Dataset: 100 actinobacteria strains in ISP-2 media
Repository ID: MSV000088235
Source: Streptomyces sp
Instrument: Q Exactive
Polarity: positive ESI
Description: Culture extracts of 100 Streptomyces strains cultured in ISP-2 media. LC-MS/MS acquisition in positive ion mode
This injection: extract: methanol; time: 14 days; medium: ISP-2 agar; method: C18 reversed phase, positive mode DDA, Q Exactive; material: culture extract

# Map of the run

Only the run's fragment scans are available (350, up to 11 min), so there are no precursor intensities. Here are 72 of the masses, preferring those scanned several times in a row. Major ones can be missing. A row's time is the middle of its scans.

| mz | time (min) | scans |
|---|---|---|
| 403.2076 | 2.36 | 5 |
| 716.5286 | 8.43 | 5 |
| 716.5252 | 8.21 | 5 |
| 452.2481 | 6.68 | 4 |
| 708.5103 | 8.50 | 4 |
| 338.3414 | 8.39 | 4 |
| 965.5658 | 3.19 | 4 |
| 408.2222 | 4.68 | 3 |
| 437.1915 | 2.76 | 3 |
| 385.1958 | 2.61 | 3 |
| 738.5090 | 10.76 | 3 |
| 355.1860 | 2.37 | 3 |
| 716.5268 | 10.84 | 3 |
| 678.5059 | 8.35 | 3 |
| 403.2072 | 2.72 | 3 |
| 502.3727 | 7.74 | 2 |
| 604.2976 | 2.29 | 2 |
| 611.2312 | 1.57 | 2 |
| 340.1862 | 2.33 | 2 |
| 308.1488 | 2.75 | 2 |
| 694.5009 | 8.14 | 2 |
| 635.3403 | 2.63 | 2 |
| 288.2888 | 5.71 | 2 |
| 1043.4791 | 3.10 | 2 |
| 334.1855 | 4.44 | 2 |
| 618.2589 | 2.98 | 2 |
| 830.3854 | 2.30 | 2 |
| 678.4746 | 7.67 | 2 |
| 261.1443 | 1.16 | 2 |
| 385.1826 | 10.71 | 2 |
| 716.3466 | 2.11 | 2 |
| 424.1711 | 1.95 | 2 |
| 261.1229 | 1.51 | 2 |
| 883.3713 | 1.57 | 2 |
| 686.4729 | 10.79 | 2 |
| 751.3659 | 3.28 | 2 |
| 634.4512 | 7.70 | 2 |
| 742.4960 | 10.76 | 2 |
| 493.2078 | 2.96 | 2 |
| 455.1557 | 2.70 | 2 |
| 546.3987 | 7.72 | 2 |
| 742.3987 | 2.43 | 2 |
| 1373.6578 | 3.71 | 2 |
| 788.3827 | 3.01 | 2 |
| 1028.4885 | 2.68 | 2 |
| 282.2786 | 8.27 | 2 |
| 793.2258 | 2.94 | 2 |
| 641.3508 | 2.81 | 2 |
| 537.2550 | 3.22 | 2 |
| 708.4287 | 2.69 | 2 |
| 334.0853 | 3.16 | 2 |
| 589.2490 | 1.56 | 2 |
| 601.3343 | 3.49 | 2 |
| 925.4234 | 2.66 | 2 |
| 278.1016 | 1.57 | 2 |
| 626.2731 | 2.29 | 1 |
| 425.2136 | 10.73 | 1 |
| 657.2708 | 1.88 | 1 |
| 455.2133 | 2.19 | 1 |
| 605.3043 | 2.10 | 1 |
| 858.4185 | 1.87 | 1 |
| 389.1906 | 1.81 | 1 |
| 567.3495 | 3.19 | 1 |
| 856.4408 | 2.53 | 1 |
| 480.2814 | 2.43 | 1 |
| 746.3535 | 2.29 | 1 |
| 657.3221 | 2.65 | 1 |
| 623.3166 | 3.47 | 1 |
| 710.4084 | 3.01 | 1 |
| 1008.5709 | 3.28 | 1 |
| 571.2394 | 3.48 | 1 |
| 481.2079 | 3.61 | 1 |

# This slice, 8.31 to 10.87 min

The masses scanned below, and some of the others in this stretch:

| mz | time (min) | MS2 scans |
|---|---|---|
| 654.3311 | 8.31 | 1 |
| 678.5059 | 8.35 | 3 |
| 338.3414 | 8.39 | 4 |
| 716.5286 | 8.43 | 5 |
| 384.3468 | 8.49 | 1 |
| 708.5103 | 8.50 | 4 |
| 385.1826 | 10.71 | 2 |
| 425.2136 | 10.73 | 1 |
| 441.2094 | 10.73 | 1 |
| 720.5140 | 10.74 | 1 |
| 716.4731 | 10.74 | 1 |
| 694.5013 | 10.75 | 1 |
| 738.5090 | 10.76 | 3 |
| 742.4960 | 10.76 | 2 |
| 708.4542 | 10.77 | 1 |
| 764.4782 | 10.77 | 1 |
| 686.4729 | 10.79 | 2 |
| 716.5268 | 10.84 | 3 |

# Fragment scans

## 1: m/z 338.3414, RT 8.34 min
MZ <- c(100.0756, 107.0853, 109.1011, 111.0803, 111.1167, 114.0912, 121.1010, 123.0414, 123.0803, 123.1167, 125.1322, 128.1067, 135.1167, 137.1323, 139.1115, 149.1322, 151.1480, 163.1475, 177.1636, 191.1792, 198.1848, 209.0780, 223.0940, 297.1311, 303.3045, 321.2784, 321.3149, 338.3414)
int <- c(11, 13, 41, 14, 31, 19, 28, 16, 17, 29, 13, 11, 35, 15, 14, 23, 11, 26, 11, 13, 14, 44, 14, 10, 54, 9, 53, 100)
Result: A weak lead: FA 22:1 amide, C22H43NO, [M+H]+.
Peaks:
- m/z 100.0756 C5H10NO+
- m/z 107.0853 C8H11+
- m/z 109.1011 C8H13+
- m/z 111.0803 C7H11O+
- m/z 111.1167 C8H15+
- m/z 114.0912 C6H12NO+
- m/z 121.1010 C9H13+
- m/z 123.0803 C8H11O+
- m/z 123.1167 C9H15+
- m/z 125.1322 C9H17+
- m/z 128.1067 C7H14NO+
- m/z 135.1167 C10H15+
- m/z 137.1323 C10H17+
- m/z 139.1115 C9H15O+ (C13H29N lost)
- m/z 149.1322 C11H17+
- m/z 151.1480 C11H19+ (C11H25NO lost)
- m/z 163.1475 C12H19+
- m/z 177.1636 C13H21+
- m/z 198.1848 C12H24NO+ (C10H20 lost)
- m/z 303.3045 C22H39+ (H2O + NH3 lost)
- m/z 321.3149 C22H41O+ (NH3 lost)
- m/z 338.3414 precursor

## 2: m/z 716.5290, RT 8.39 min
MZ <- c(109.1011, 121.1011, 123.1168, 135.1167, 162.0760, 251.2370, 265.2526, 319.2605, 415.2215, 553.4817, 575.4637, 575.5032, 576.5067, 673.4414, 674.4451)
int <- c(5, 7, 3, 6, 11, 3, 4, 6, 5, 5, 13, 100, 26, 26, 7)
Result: Low-mass fragments fit 135.1167 C10H15+, 121.1011 C9H13+.

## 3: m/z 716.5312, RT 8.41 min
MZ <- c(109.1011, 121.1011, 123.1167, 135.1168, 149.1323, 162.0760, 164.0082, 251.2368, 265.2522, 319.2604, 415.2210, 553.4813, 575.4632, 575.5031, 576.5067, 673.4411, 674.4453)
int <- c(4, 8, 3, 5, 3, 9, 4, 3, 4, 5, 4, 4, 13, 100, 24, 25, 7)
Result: Low-mass fragments fit 135.1168 C10H15+, 121.1011 C9H13+.

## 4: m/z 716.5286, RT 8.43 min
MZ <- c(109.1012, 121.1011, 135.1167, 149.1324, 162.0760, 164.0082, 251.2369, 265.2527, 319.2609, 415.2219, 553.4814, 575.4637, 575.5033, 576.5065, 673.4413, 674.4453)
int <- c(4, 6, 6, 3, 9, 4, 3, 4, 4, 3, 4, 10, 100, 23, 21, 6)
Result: Low-mass fragments fit 135.1167 C10H15+, 121.1011 C9H13+.

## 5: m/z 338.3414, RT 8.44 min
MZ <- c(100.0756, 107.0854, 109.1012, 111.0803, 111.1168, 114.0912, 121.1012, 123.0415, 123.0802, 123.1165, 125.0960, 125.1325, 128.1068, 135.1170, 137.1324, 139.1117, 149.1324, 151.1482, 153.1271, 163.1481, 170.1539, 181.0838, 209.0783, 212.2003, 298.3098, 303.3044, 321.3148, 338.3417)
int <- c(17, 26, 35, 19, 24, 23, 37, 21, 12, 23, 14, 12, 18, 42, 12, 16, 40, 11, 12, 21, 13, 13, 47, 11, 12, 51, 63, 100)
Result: A weak lead: FA 22:1 amide, C22H43NO, [M+H]+.
Peaks:
- m/z 100.0756 C5H10NO+
- m/z 107.0854 C8H11+
- m/z 109.1012 C8H13+
- m/z 111.0803 C7H11O+
- m/z 111.1168 C8H15+
- m/z 114.0912 C6H12NO+
- m/z 121.1012 C9H13+
- m/z 123.0802 C8H11O+
- m/z 123.1165 C9H15+
- m/z 125.0960 C8H13O+
- m/z 125.1325 C9H17+
- m/z 128.1068 C7H14NO+
- m/z 135.1170 C10H15+
- m/z 137.1324 C10H17+
- m/z 139.1117 C9H15O+ (C13H29N lost)
- m/z 149.1324 C11H17+
- m/z 151.1482 C11H19+ (C11H25NO lost)
- m/z 153.1271 C10H17O+ (C12H27N lost)
- m/z 163.1481 C12H19+
- m/z 170.1539 C10H20NO+ (C12H24 lost)
- m/z 212.2003 C13H26NO+ (C9H18 lost)
- m/z 298.3098 C19H40NO+ (C3H4 lost)
- m/z 303.3044 C22H39+ (H2O + NH3 lost)
- m/z 321.3148 C22H41O+ (NH3 lost)
- m/z 338.3417 precursor

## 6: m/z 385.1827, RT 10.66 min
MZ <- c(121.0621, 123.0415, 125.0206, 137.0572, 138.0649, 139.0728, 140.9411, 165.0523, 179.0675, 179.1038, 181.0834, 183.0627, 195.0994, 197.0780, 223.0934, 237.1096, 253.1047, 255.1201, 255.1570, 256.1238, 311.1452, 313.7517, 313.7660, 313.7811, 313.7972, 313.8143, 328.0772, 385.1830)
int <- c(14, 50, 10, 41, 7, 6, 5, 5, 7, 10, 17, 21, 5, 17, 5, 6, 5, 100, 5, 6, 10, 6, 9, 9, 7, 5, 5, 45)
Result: Ion formula probably C17H30NaO8+.
Peaks:
- m/z 121.0621 C6H10NaO+
- m/z 123.0415 C5H8NaO2+
- m/z 125.0206 C4H6NaO3+
- m/z 137.0572 C6H10NaO2+
- m/z 139.0728 C6H12NaO2+
- m/z 165.0523 C7H10NaO3+
- m/z 179.0675 C8H12NaO3+
- m/z 179.1038 C9H16NaO2+
- m/z 181.0834 C8H14NaO3+
- m/z 183.0627 C7H12NaO4+
- m/z 195.0994 C9H16NaO3+ (C8H14O5 lost)
- m/z 197.0780 C8H14NaO4+ (C9H16O4 lost)
- m/z 223.0934 C10H16NaO4+ (C7H14O4 lost)
- m/z 237.1096 C11H18NaO4+ (C6H12O4 lost)
- m/z 253.1047 C11H18NaO5+ (C6H12O3 lost)
- m/z 255.1201 C11H20NaO5+ (C6H10O3 lost)
- m/z 255.1570 C12H24NaO4+ (C5H6O4 lost)
- m/z 311.1452 C14H24NaO6+ (C3H6O2 lost)
- m/z 385.1830 precursor

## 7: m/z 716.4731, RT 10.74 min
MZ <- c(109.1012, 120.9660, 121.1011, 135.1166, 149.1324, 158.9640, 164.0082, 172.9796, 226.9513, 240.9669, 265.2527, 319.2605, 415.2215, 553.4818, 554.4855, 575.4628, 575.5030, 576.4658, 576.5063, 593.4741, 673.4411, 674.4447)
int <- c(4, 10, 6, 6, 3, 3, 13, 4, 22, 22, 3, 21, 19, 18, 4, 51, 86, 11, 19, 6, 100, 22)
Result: Low-mass fragments fit 135.1166 C10H15+, 121.1011 C9H13+.

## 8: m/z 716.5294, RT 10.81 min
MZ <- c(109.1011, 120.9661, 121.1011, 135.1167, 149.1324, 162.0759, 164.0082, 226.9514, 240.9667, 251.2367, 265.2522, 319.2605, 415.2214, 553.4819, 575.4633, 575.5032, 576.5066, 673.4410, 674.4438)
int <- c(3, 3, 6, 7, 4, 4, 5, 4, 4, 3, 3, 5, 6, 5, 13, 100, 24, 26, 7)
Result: Low-mass fragments fit 135.1167 C10H15+, 121.1011 C9H13+.

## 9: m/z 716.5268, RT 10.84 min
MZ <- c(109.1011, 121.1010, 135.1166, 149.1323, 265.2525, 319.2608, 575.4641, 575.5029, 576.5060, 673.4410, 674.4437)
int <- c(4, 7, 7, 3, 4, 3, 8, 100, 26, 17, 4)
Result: Ion formula probably C39H75NO8P+. This scan alone may not settle the call.
Peaks:
- m/z 121.1010 C9H13+
- m/z 135.1166 C10H15+
- m/z 575.4641 C36H63O5+
- m/z 575.5029 C37H67O4+ (C2H8NO4P lost)

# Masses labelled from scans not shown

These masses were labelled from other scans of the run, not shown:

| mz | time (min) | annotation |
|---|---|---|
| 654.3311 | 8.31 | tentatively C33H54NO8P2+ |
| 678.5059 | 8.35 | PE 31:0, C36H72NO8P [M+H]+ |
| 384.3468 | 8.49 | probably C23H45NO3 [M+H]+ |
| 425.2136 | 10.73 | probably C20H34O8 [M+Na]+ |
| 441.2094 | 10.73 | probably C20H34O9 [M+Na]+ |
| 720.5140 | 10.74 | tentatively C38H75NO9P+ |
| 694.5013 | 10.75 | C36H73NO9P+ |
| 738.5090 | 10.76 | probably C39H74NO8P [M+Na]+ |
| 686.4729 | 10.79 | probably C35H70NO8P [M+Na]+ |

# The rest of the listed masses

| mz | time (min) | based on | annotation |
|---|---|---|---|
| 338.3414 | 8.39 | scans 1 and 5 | tentatively FA 22:1 amide, C22H43NO [M+H]+, usually a lab contaminant |
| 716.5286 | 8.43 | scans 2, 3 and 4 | unlabelled |
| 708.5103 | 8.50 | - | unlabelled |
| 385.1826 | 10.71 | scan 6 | tentatively C17H30NaO8+ |
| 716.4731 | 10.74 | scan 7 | unlabelled |
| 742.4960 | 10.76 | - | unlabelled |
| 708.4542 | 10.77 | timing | probably [M+2Na-H]+ of the molecule that gives 686.4729 (C35H70NO8P) |
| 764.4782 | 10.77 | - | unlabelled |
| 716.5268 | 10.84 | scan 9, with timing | probably [M+H]+ of the molecule that gives 738.5090 (C39H74NO8P) |

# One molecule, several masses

- At 10.76 min, 2 masses probably come from one molecule, C39H74NO8P: 738.5090 [M+Na]+ and 716.5268 [M+H]+.
- At 10.79 min, 2 masses probably come from one molecule, C35H70NO8P: 686.4729 [M+Na]+ and 708.4542 [M+2Na-H]+.